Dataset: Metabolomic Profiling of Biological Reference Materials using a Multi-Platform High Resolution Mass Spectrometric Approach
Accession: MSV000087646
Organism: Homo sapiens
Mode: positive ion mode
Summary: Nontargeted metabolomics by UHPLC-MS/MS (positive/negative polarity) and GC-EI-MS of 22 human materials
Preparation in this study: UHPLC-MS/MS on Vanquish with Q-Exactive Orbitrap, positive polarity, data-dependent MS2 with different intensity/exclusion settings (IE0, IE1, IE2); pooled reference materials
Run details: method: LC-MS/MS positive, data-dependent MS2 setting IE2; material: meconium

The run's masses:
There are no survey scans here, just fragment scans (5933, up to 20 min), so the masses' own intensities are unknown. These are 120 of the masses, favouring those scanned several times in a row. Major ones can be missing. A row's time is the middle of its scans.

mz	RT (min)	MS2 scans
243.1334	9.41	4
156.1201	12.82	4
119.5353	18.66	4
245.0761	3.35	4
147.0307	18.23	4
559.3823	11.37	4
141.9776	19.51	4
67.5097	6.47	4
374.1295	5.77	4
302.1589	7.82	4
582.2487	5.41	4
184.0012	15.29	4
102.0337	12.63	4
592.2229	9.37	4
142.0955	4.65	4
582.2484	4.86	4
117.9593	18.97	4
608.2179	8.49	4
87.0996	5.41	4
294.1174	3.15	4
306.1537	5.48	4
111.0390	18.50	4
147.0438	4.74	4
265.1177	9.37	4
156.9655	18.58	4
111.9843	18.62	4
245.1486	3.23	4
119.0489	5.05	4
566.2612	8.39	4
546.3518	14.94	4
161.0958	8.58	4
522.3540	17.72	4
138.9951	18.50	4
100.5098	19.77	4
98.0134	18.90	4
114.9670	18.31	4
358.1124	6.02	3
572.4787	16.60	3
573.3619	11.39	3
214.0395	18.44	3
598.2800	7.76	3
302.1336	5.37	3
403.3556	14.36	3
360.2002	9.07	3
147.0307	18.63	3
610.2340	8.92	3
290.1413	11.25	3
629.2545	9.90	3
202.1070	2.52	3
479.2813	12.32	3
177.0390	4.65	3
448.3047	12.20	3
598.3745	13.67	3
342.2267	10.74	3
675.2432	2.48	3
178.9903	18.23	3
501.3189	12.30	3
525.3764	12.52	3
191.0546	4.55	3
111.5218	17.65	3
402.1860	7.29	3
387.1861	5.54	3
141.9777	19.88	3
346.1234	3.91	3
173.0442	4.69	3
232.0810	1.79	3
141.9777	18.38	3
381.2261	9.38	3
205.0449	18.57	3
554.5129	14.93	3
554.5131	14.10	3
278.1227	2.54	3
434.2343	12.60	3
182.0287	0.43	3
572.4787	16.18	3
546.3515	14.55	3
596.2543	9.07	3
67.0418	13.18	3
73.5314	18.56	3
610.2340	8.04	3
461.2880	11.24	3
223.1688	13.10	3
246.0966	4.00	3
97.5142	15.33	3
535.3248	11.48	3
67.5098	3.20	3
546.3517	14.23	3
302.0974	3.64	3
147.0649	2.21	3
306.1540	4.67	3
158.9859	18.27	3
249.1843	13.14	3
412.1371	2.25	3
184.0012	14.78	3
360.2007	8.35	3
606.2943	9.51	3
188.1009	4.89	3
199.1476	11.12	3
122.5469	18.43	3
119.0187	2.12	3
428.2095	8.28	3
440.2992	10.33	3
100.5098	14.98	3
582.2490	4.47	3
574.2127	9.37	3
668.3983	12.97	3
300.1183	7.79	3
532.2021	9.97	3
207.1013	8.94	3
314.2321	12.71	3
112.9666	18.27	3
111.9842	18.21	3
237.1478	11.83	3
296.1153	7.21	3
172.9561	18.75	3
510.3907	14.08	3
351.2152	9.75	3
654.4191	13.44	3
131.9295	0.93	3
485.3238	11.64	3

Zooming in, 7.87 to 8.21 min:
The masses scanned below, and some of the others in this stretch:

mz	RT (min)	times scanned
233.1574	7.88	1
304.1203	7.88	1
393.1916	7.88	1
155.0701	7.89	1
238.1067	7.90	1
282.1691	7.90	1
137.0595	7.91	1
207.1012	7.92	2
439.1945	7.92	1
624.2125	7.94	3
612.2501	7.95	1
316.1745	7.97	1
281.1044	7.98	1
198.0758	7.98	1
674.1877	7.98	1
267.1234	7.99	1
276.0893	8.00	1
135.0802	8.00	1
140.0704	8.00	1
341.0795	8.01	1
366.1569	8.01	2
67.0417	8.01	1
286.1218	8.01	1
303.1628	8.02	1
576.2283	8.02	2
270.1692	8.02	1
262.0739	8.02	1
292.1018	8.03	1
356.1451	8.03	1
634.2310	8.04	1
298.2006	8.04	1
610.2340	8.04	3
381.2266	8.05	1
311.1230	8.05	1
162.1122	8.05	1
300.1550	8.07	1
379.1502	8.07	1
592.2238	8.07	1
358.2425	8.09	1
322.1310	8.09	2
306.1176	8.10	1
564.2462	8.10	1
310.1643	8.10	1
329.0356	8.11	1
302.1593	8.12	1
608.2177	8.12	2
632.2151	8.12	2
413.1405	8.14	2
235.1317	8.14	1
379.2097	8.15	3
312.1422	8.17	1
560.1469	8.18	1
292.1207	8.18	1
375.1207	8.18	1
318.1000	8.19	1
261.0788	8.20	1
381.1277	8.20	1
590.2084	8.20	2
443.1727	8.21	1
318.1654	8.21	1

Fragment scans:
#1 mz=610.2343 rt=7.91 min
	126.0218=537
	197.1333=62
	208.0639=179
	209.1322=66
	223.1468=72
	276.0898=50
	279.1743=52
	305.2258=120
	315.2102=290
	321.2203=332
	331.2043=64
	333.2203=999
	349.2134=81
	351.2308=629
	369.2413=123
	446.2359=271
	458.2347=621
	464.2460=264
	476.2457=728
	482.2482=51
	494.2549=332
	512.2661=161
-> Likely formula C26H43NO11S2 ([M+H]+, ion C26H44NO11S2+). (p = 0.94). Likely class: Steroids and steroid derivatives.
Peak formulas, by exact mass: 512.2661 = C26H42NO7S+ (loss of H2O4S) | 464.2460 = C25H38NO5S+ | 446.2359 = C25H36NO4S+ | 369.2413 = C24H33O3+ | 351.2308 = C24H31O2+ | 333.2203 = C24H29O+ | 331.2043 = C24H27O+ | 321.2203 = C23H29O+ | 315.2102 = C24H27+ | 305.2258 = C23H29+ | 279.1743 = C20H23O+ | 276.0898 = C11H18NO5S+ | 209.1322 = C16H17+ | 208.0639 = C7H14NO4S+ | 126.0218 = C2H8NO3S+

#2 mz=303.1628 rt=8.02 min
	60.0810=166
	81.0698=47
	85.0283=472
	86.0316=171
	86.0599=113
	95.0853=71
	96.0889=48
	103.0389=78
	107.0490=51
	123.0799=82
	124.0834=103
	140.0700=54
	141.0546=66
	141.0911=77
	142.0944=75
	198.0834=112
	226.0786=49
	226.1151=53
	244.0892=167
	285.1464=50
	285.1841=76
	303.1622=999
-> Tentatively the lipid CAR 7:2;O2 (C14H23NO6, [M+H]+). What was isolated is the M+1 isotope of that ion. (p = 0.67)

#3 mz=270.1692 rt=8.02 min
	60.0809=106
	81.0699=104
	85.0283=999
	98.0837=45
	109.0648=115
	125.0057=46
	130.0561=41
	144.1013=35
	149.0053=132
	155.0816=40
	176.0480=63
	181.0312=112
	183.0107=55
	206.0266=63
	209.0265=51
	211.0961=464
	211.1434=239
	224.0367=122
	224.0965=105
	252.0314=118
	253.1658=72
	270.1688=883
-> Level 3: CAR 7:2 | C14H23NO4 | [M+H]+.
Peak formulas, by exact mass: 270.1688 = C14H24NO4+ (precursor) | 211.0961 = C11H15O4+ (loss of C3H9N) | 109.0648 = C7H9O+ (loss of C7H15NO3) | 85.0283 = C4H5O2+ (loss of C10H19NO2) | 81.0699 = C6H9+ (loss of C8H15NO4) | 60.0809 = C3H10N+

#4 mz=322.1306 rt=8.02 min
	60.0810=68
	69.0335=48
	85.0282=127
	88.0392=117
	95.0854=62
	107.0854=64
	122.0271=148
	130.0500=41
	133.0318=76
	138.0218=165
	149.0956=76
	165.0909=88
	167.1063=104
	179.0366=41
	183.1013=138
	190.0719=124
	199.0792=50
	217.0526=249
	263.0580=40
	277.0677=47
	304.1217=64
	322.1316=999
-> Tentative composition C13H24NO6S+. The call may need more than this one scan. (p = 0.68).
Peak formulas, by exact mass: 322.1316 = C13H24NO6S+ (precursor) | 304.1217 = C13H22NO5S+ (loss of H2O) | 263.0580 = C10H15O6S+ (loss of C3H9N) | 217.0526 = C9H13O4S+ (loss of C4H11NO2) | 199.0792 = C10H15O2S+ (loss of C3H9NO4) | 183.1013 = C10H15O3+ (loss of C3H9NO3S) | 179.0366 = C6H11O4S+ (loss of C7H13NO2) | 167.1063 = C10H15O2+ (loss of C3H9NO4S) | 165.0909 = C10H13O2+ | 149.0956 = C10H13O+ | 138.0218 = C3H8NO3S+ (loss of C10H16O3) | 133.0318 = C5H9O2S+ (loss of C8H15NO4) | 130.0500 = C5H8NO3+ (loss of C8H16O3S) | 122.0271 = C3H8NO2S+ | 107.0854 = C8H11+ | 95.0854 = C7H11+ | 88.0392 = C3H6NO2+ | 85.0282 = C4H5O2+ | 69.0335 = C4H5O+ | 60.0810 = C3H10N+

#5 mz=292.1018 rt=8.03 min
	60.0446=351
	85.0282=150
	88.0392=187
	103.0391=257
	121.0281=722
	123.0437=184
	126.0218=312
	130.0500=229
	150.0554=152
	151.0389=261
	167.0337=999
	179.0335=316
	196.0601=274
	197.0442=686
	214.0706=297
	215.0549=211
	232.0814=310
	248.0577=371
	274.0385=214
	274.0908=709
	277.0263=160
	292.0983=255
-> Composition C11H18NO8+; not identified further. (p = 1.00).
Peak formulas, by exact mass: 274.0908 = C11H16NO7+ (loss of H2O) | 232.0814 = C9H14NO6+ (loss of C2H4O2) | 215.0549 = C9H11O6+ (loss of C2H7NO2) | 214.0706 = C9H12NO5+ (loss of C2H6O3) | 197.0442 = C9H9O5+ | 196.0601 = C9H10NO4+ | 179.0335 = C9H7O4+ | 167.0337 = C8H7O4+ | 151.0389 = C8H7O3+ | 150.0554 = C8H8NO2+ | 130.0500 = C5H8NO3+ (loss of C6H10O5) | 123.0437 = C7H7O2+ (loss of C4H11NO6) | 121.0281 = C7H5O2+ | 103.0391 = C4H7O3+ (loss of C7H11NO5) | 88.0392 = C3H6NO2+ | 85.0282 = C4H5O2+ | 60.0446 = C2H6NO+

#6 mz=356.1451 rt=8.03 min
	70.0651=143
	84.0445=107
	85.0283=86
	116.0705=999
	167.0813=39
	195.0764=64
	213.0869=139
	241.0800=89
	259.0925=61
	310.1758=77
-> Likely formula C15H21N3O7 ([M+H]+, ion C15H22N3O7+). (p = 0.70).
Peak formulas, by exact mass: 259.0925 = C10H15N2O6+ (loss of C5H7NO) | 213.0869 = C9H13N2O4+ (loss of C6H9NO3) | 195.0764 = C9H11N2O3+ (loss of C6H11NO4) | 116.0705 = C5H10NO2+ | 85.0283 = C4H5O2+ | 84.0445 = C4H6NO+ | 70.0651 = C4H8N+
Possible structures (probability): Glu-Glu-Pro, NC(CCC(=O)O)C(=O)NC(CCC(=O)O)C(=O)N1CCCC1C(=O)O as [M+H-H2O]+ 18% | O=C(O)CCC(NC(=O)C1CCC(=O)N1)C(=O)N1CCCC1C(=O)O as [M+H]+ (in silico) 13% | other 69%

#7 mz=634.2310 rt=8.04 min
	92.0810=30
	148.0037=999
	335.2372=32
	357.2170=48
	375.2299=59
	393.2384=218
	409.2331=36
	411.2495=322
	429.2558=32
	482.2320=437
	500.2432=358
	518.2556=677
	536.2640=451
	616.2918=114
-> Likely formula C26H45NO11S2 ([M+Na]+, ion C26H45NNaO11S2+). (p = 0.97). Likely class: Steroids and steroid derivatives.
Peak formulas, by exact mass: 536.2640 = C26H43NNaO7S+ (loss of H2O4S) | 500.2432 = C25H40O8S+•

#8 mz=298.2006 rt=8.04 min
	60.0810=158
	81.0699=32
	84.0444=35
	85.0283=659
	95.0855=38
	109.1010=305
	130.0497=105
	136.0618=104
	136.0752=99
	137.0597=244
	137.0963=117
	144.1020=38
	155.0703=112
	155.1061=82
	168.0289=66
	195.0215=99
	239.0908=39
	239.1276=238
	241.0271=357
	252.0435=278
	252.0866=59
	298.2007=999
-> Lipid: CAR 9:2 (C16H27NO4, [M+H]+). The chain is known only by its carbons and double bonds.
Peak formulas, by exact mass: 298.2007 = C16H28NO4+ (precursor) | 239.1276 = C13H19O4+ (loss of C3H9N) | 155.1061 = C9H15O2+ (loss of C7H13NO2) | 155.0703 = C8H11O3+ (loss of C8H17NO) | 144.1020 = C7H14NO2+ (loss of C9H14O2) | 137.0963 = C9H13O+ (loss of C7H15NO3) | 137.0597 = C8H9O2+ (loss of C8H19NO2) | 136.0752 = C8H10NO+ (loss of C8H18O3) | 130.0497 = C5H8NO3+ (loss of C11H20O) | 109.1010 = C8H13+ (loss of C8H15NO4) | 95.0855 = C7H11+ | 85.0283 = C4H5O2+ | 84.0444 = C4H6NO+ | 81.0699 = C6H9+ | 60.0810 = C3H10N+

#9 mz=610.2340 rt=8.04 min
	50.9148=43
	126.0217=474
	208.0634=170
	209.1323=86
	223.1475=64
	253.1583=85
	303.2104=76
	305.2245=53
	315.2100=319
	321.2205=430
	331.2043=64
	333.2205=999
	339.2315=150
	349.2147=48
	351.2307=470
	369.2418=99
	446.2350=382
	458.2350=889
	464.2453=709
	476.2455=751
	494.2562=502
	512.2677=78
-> Likely formula C26H43NO11S2 ([M+H]+, ion C26H44NO11S2+). (p = 0.95). Likely class: Steroids and steroid derivatives.
Peak formulas, by exact mass: 512.2677 = C26H42NO7S+ (loss of H2O4S) | 464.2453 = C25H38NO5S+ | 446.2350 = C25H36NO4S+ | 369.2418 = C24H33O3+ | 351.2307 = C24H31O2+ | 349.2147 = C24H29O2+ | 339.2315 = C23H31O2+ | 333.2205 = C24H29O+ | 331.2043 = C24H27O+ | 321.2205 = C23H29O+ | 315.2100 = C24H27+ | 303.2104 = C23H27+ | 253.1583 = C18H21O+ | 223.1475 = C17H19+ | 209.1323 = C16H17+ | 208.0634 = C7H14NO4S+ | 126.0217 = C2H8NO3S+

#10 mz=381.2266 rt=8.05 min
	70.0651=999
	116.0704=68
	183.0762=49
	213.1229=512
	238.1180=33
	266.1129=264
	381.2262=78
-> Small ions: 116.0704 C5H10NO2+, 70.0651 C4H8N+. Often a marker: 70.0651 (proline immonium); isomers are possible.

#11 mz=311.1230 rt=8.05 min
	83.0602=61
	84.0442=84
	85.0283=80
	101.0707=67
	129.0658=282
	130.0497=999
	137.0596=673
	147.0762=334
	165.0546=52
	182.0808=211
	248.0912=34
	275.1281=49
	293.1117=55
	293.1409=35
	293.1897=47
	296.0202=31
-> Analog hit: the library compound | NC(=O)CCC(NC(=O)CCc1ccccc1)C(=O)O | [M+H]+ | delta +31.9898 | +O2. Likely C14H18N2O6, observed as [M+H]+. Suggests two more oxygens. The scaffold is a hypothesis.
Peak formulas, by exact mass: 293.1117 = C14H17N2O5+ (loss of H2O) | 182.0808 = C9H12NO3+ (loss of C5H7NO3) | 165.0546 = C9H9O3+ (loss of C5H10N2O3) | 147.0762 = C5H11N2O3+ (loss of C9H8O3) | 137.0596 = C8H9O2+ (loss of C6H10N2O4) | 130.0497 = C5H8NO3+ (loss of C9H11NO3) | 129.0658 = C5H9N2O2+ (loss of C9H10O4) | 101.0707 = C4H9N2O+ | 84.0442 = C4H6NO+ | 83.0602 = C4H7N2+

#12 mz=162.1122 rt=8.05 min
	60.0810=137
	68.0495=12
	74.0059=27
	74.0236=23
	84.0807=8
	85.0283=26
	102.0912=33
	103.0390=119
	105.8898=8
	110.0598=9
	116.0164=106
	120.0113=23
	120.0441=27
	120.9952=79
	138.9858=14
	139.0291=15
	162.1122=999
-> Composition C7H16NO3+; not identified further. (p = 1.00).
Peak formulas, by exact mass: 162.1122 = C7H16NO3+ (precursor) | 110.0598 = C6H8NO+ | 103.0390 = C4H7O3+ (loss of C3H9N) | 102.0912 = C5H12NO+ (loss of C2H4O2) | 85.0283 = C4H5O2+ | 84.0807 = C5H10N+ (loss of C2H6O3) | 74.0236 = C2H4NO2+ (loss of C5H12O) | 68.0495 = C4H6N+ | 60.0810 = C3H10N+ (loss of C4H6O3)

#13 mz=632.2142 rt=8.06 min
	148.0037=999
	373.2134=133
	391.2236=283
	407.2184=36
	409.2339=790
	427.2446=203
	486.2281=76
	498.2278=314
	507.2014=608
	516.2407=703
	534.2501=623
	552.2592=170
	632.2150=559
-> Appears at about the same time as scan 1, and the two masses fit one molecule, C26H43NO11S2, as [M+H]+ there and [M+Na]+ here. That would make the ion C26H43NNaO11S2+.
Peak formulas, by exact mass: 632.2150 = C26H43NNaO11S2+ (precursor) | 552.2592 = C26H43NNaO8S+ (loss of SO3) | 534.2501 = C26H41NNaO7S+ (loss of H2O4S) | 507.2014 = C24H36NaO8S+ (loss of C2H7NO3S) | 498.2278 = C25H38O8S+•

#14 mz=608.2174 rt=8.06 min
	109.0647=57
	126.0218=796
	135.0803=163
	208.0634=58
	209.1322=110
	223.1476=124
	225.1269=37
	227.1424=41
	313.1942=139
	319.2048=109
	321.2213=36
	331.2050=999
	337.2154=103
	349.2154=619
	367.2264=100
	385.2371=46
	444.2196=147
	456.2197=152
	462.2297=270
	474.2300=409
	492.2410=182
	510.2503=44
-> Likely formula C26H41NO11S2 ([M+H]+, ion C26H42NO11S2+). (p = 0.93). Likely class: Steroids and steroid derivatives.
Peak formulas, by exact mass: 510.2503 = C26H40NO7S+ (loss of H2O4S) | 462.2297 = C25H36NO5S+ | 444.2196 = C25H34NO4S+ | 385.2371 = C24H33O4+ | 367.2264 = C24H31O3+ | 349.2154 = C24H29O2+ | 337.2154 = C23H29O2+ | 331.2050 = C24H27O+ | 319.2048 = C23H27O+ | 313.1942 = C24H25+ | 227.1424 = C16H19O+ | 223.1476 = C17H19+ | 209.1322 = C16H17+ | 208.0634 = C7H14NO4S+ | 135.0803 = C9H11O+ | 126.0218 = C2H8NO3S+ | 109.0647 = C7H9O+

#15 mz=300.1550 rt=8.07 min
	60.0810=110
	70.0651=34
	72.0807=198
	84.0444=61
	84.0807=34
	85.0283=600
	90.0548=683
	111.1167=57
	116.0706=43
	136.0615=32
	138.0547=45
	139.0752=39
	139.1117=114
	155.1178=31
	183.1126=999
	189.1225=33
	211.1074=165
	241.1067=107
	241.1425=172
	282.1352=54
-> Likely formula C13H21N3O5 ([M+H]+, ion C13H22N3O5+). (p = 0.80).
Peak formulas, by exact mass: 241.1067 = C12H17O5+ (loss of CH5N3) | 211.1074 = C10H15N2O3+ (loss of C3H7NO2) | 183.1126 = C9H15N2O2+ (loss of C4H7NO3) | 139.1117 = C9H15O+ (loss of C4H7N3O4) | 138.0547 = C7H8NO2+ (loss of C6H14N2O3) | 116.0706 = C5H10NO2+ (loss of C8H12N2O3) | 111.1167 = C8H15+ (loss of C5H7N3O5) | 90.0548 = C3H8NO2+ | 85.0283 = C4H5O2+ | 84.0444 = C4H6NO+ | 72.0807 = C4H10N+ | 60.0810 = C3H10N+
Possible structures for C13H21N3O5 [M+H]+ (probability): CC(NC(=O)C(NC(=O)C1CCC(=O)N1)C(C)C)C(=O)O (in silico) 12% | COC(=O)CNC(=O)C(NC(=O)C1CCC(=O)N1)C(C)C (in silico) 5% | other 83%

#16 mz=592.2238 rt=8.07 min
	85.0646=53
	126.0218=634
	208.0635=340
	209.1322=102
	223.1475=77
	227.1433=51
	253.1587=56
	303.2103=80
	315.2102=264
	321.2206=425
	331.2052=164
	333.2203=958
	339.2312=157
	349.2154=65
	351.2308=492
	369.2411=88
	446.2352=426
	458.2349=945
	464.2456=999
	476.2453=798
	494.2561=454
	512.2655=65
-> Elutes with scan 1, and together they fit one molecule, C26H43NO11S2, as [M+H]+ there and [M+H-H2O]+ here. So this ion is probably C26H42NO10S2+.
Peak formulas, by exact mass: 512.2655 = C26H42NO7S+ (loss of SO3) | 494.2561 = C26H40NO6S+ (loss of H2O4S) | 464.2456 = C25H38NO5S+ (loss of CH4O5S) | 446.2352 = C25H36NO4S+ | 369.2411 = C24H33O3+ | 351.2308 = C24H31O2+ | 349.2154 = C24H29O2+ | 339.2312 = C23H31O2+ | 333.2203 = C24H29O+ | 331.2052 = C24H27O+ | 321.2206 = C23H29O+ | 315.2102 = C24H27+ | 303.2103 = C23H27+ | 253.1587 = C18H21O+ | 227.1433 = C16H19O+ | 223.1475 = C17H19+ | 209.1322 = C16H17+ | 208.0635 = C7H14NO4S+ | 126.0218 = C2H8NO3S+ | 85.0646 = C5H9O+

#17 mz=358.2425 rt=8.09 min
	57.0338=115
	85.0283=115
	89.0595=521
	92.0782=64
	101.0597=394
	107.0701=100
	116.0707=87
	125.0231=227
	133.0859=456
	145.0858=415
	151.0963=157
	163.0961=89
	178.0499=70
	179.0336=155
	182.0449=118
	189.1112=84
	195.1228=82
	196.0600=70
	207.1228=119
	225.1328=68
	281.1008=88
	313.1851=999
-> Likely formula C15H32O8 ([M+NH4]+, ion C15H36NO8+). (p = 0.80).
Peak formulas, by exact mass: 313.1851 = C13H29O8+ (loss of C2H7N) | 225.1328 = C9H21O6+ (loss of C6H15NO2) | 195.1228 = C8H19O5+ (loss of C7H17NO3) | 189.1112 = C9H17O4+ | 163.0961 = C7H15O4+ | 151.0963 = C6H15O4+ | 145.0858 = C7H13O3+ | 133.0859 = C6H13O3+ | 125.0231 = C6H5O3+ | 107.0701 = C4H11O3+ | 101.0597 = C5H9O2+ | 89.0595 = C4H9O2+ | 85.0283 = C4H5O2+ | 57.0338 = C3H5O+

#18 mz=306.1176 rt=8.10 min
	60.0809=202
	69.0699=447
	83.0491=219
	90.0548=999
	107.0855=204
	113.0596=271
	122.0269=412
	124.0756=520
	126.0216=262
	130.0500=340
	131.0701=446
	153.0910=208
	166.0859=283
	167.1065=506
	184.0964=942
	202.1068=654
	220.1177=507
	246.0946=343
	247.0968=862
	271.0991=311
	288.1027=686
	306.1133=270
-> Likely formula C12H19NO8 ([M+H]+, ion C12H20NO8+). (p = 0.70).
Peak formulas, by exact mass: 220.1177 = C9H18NO5+ (loss of C3H2O3) | 202.1068 = C9H16NO4+ (loss of C3H4O4) | 184.0964 = C9H14NO3+ (loss of C3H6O5) | 167.1065 = C10H15O2+ (loss of C2H5NO6) | 166.0859 = C9H12NO2+ (loss of C3H8O6) | 153.0910 = C9H13O2+ (loss of C3H7NO6) | 131.0701 = C6H11O3+ (loss of C6H9NO5) | 130.0500 = C5H8NO3+ (loss of C7H12O5) | 124.0756 = C7H10NO+ (loss of C5H10O7) | 113.0596 = C6H9O2+ (loss of C6H11NO6) | 107.0855 = C8H11+ (loss of C4H9NO8) | 90.0548 = C3H8NO2+ | 83.0491 = C5H7O+ | 69.0699 = C5H9+ | 60.0809 = C3H10N+

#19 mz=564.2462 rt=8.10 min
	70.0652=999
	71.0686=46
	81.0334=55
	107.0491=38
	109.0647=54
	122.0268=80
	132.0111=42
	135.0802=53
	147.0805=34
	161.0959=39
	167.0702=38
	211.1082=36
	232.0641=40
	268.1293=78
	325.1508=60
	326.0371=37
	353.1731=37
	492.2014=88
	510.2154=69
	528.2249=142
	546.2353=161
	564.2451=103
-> Precursor loses H2O to 546.2353, 2 H2O to 528.2249. Small ions: 135.0802 C9H11O+, 109.0647 C7H9O+, 81.0334 C5H5O+, 70.0652 C4H8N+. Often a marker: 70.0652 (proline immonium); isomers are possible. Candidate ion formulas, none certain: C25H42NO11S+ 0.35.

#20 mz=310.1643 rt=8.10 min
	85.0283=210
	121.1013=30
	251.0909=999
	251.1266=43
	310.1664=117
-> Composition C16H24NO5+; not identified further. (p = 0.90).
Peak formulas, by exact mass: 310.1664 = C16H24NO5+ (precursor) | 251.1266 = C14H19O4+ (loss of C2H5NO) | 251.0909 = C13H15O5+ (loss of C3H9N) | 85.0283 = C4H5O2+

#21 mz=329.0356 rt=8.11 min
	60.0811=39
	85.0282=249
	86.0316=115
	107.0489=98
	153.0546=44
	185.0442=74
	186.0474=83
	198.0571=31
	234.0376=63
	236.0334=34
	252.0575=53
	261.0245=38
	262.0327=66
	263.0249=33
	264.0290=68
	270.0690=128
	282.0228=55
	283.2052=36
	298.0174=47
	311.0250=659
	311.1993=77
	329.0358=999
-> Precursor loses H2O to 311.0250. Small ions: 107.0489 C7H7O+, 85.0282 C4H5O2+, 60.0811 C3H10N+. Often a marker: 85.0282 (the acylcarnitine marker); isomers are possible.

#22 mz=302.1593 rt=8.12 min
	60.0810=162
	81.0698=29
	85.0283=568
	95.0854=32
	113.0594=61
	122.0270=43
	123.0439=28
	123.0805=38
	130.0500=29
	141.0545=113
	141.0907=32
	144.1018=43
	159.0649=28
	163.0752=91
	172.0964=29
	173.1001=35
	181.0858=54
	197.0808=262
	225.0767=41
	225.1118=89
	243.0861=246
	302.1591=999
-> Lipid: CAR 7:2;O2 (C14H23NO6, [M+H]+). The places of the oxygens and of any double bond are not determined.
Peak formulas, by exact mass: 302.1591 = C14H24NO6+ (precursor) | 243.0861 = C11H15O6+ (loss of C3H9N) | 225.1118 = C12H17O4+ (loss of C2H7NO2) | 197.0808 = C10H13O4+ (loss of C4H11NO2) | 181.0858 = C10H13O3+ (loss of C4H11NO3) | 172.0964 = C8H14NO3+ (loss of C6H10O3) | 163.0752 = C10H11O2+ | 159.0649 = C7H11O4+ (loss of C7H13NO2) | 144.1018 = C7H14NO2+ (loss of C7H10O4) | 141.0907 = C8H13O2+ (loss of C6H11NO4) | 141.0545 = C7H9O3+ (loss of C7H15NO3) | 130.0500 = C5H8NO3+ (loss of C9H16O3) | 123.0805 = C8H11O+ (loss of C6H13NO5) | 123.0439 = C7H7O2+ (loss of C7H17NO4) | 113.0594 = C6H9O2+ (loss of C8H15NO4) | 95.0854 = C7H11+ | 85.0283 = C4H5O2+ | 81.0698 = C6H9+ | 60.0810 = C3H10N+

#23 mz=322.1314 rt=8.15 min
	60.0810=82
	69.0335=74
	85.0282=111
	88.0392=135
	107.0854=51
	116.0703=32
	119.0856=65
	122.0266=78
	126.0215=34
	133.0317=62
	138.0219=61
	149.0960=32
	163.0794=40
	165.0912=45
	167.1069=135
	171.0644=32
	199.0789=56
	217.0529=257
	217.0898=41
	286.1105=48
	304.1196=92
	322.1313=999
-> Tentative composition C13H24NO6S+. This ion alone may not settle the call. (p = 0.57).
Peak formulas, by exact mass: 322.1313 = C13H24NO6S+ (precursor) | 286.1105 = C13H20NO4S+ (loss of 2 H2O) | 217.0898 = C10H17O3S+ (loss of C3H7NO3) | 217.0529 = C9H13O4S+ (loss of C4H11NO2) | 199.0789 = C10H15O2S+ (loss of C3H9NO4) | 171.0644 = C8H11O4+ (loss of C5H13NO2S) | 167.1069 = C10H15O2+ (loss of C3H9NO4S) | 165.0912 = C10H13O2+ | 163.0794 = C7H15O2S+ (loss of C6H9NO4) | 149.0960 = C10H13O+ | 138.0219 = C3H8NO3S+ (loss of C10H16O3) | 133.0317 = C5H9O2S+ (loss of C8H15NO4) | 126.0215 = C2H8NO3S+ (loss of C11H16O3) | 122.0266 = C3H8NO2S+ | 119.0856 = C9H11+ | 116.0703 = C5H10NO2+ | 107.0854 = C8H11+ | 88.0392 = C3H6NO2+ | 85.0282 = C4H5O2+ | 69.0335 = C4H5O+ | 60.0810 = C3H10N+

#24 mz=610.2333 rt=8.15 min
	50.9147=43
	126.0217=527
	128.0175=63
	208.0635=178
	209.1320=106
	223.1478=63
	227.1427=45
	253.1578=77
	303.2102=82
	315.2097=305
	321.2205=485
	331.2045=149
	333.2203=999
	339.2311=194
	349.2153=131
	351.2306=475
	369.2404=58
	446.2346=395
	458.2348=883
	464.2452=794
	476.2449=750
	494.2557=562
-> Likely formula C26H43NO11S2 ([M+H]+, ion C26H44NO11S2+). (p = 0.95). Likely class: Steroids and steroid derivatives.
Peak formulas, by exact mass: 476.2449 = C23H40O8S+• | 464.2452 = C25H38NO5S+ | 446.2346 = C25H36NO4S+ | 351.2306 = C24H31O2+ | 349.2153 = C24H29O2+ | 339.2311 = C23H31O2+ | 333.2203 = C24H29O+ | 331.2045 = C24H27O+ | 321.2205 = C23H29O+ | 315.2097 = C24H27+ | 303.2102 = C23H27+ | 253.1578 = C18H21O+ | 227.1427 = C16H19O+ | 223.1478 = C17H19+ | 209.1320 = C16H17+ | 208.0635 = C7H14NO4S+ | 126.0217 = C2H8NO3S+

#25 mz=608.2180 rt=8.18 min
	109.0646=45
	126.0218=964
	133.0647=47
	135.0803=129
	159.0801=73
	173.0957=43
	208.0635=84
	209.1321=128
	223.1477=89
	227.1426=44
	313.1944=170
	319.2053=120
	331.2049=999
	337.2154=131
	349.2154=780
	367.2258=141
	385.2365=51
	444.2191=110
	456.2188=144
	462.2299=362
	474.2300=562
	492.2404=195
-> Likely formula C26H41NO11S2 ([M+H]+, ion C26H42NO11S2+). (p = 0.93). Likely class: Steroids and steroid derivatives.
Peak formulas, by exact mass: 462.2299 = C25H36NO5S+ | 444.2191 = C25H34NO4S+ | 385.2365 = C24H33O4+ | 367.2258 = C24H31O3+ | 349.2154 = C24H29O2+ | 337.2154 = C23H29O2+ | 331.2049 = C24H27O+ | 319.2053 = C23H27O+ | 313.1944 = C24H25+ | 227.1426 = C16H19O+ | 223.1477 = C17H19+ | 209.1321 = C16H17+ | 208.0635 = C7H14NO4S+ | 173.0957 = C12H13O+ | 159.0801 = C11H11O+ | 135.0803 = C9H11O+ | 133.0647 = C9H9O+ | 126.0218 = C2H8NO3S+ | 109.0646 = C7H9O+

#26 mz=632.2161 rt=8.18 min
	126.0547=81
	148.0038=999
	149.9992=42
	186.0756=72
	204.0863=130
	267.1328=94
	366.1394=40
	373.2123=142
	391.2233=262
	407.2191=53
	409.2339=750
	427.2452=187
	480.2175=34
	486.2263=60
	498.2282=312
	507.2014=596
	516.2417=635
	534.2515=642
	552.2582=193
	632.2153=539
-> This mass peaks at the same time as that of scan 1, and together they fit one molecule, C26H43NO11S2, as [M+H]+ there and [M+Na]+ here. The ion is then C26H43NNaO11S2+.
Peak formulas, by exact mass: 632.2153 = C26H43NNaO11S2+ (precursor) | 552.2582 = C26H43NNaO8S+ (loss of SO3) | 507.2014 = C24H36NaO8S+ (loss of C2H7NO3S) | 498.2282 = C25H38O8S+• | 186.0756 = C8H12NO4+ | 149.9992 = C5H5NNaOS+ | 148.0038 = C2H7NNaO3S+ | 126.0547 = C6H8NO2+

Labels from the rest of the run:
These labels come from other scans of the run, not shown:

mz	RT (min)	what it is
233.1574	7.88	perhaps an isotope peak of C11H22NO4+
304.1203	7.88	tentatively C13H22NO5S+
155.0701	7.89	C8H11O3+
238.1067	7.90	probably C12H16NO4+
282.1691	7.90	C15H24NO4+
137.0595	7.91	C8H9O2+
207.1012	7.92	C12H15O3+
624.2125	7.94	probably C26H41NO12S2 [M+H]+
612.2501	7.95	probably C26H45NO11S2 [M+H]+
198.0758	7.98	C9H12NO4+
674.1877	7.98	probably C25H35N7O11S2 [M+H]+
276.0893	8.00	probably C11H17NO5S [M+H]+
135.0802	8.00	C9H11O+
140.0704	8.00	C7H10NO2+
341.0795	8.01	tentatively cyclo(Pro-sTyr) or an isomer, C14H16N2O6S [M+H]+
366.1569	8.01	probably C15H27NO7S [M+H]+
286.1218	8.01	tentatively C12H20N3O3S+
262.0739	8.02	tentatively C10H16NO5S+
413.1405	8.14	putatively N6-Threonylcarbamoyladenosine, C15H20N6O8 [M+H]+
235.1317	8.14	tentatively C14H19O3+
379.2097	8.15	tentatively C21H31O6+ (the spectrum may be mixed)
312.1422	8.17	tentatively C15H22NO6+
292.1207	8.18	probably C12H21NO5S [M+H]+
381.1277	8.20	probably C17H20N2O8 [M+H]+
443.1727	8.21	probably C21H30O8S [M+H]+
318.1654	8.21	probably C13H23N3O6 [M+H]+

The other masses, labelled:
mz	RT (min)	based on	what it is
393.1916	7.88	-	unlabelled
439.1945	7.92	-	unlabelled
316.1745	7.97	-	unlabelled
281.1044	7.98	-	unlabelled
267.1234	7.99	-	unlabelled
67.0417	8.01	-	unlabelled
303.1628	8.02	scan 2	perhaps an isotope peak of C14H24NO6+
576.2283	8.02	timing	probably [M+H-2H2O]+ of the molecule that gives 612.2501 (C26H45NO11S2)
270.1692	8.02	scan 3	CAR 7:2, C14H23NO4 [M+H]+
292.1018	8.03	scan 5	C11H18NO8+
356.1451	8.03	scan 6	probably C15H21N3O7 [M+H]+
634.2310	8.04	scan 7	probably C26H45NO11S2 [M+Na]+
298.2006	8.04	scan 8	CAR 9:2, C16H27NO4 [M+H]+
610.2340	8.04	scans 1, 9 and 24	probably C26H43NO11S2 [M+H]+
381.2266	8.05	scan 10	unlabelled
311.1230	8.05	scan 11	probably C14H18N2O6 [M+H]+
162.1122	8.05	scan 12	C7H16NO3+
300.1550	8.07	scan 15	probably C13H21N3O5 [M+H]+
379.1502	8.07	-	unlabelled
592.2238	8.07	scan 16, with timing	probably [M+H-H2O]+ of the molecule that gives 610.2340 (C26H43NO11S2)
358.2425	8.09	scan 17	probably C15H32O8 [M+NH4]+
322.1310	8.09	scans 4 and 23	tentatively C13H24NO6S+
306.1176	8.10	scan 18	probably C12H19NO8 [M+H]+
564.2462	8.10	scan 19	unlabelled
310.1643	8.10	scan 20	C16H24NO5+
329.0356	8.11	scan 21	unlabelled
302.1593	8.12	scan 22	CAR 7:2;O2, C14H23NO6 [M+H]+
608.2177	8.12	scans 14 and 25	probably C26H41NO11S2 [M+H]+
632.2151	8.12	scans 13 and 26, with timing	probably [M+Na]+ of the molecule that gives 610.2340 (C26H43NO11S2)
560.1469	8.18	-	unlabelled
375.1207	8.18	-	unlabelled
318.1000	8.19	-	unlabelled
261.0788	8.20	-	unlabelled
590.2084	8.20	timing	probably [M+H-H2O]+ of the molecule that gives 608.2177 (C26H41NO11S2)

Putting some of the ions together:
- At 7.95 min, 2 masses probably come from one molecule, C26H45NO11S2: 612.2501 [M+H]+ and 576.2283 [M+H-2H2O]+.
- At 8.04 min, 3 masses probably come from one molecule, C26H43NO11S2: 610.2340 [M+H]+, 632.2151 [M+Na]+ and 592.2238 [M+H-H2O]+.
- At 8.12 min, 2 masses probably come from one molecule, C26H41NO11S2: 608.2177 [M+H]+ and 590.2084 [M+H-H2O]+.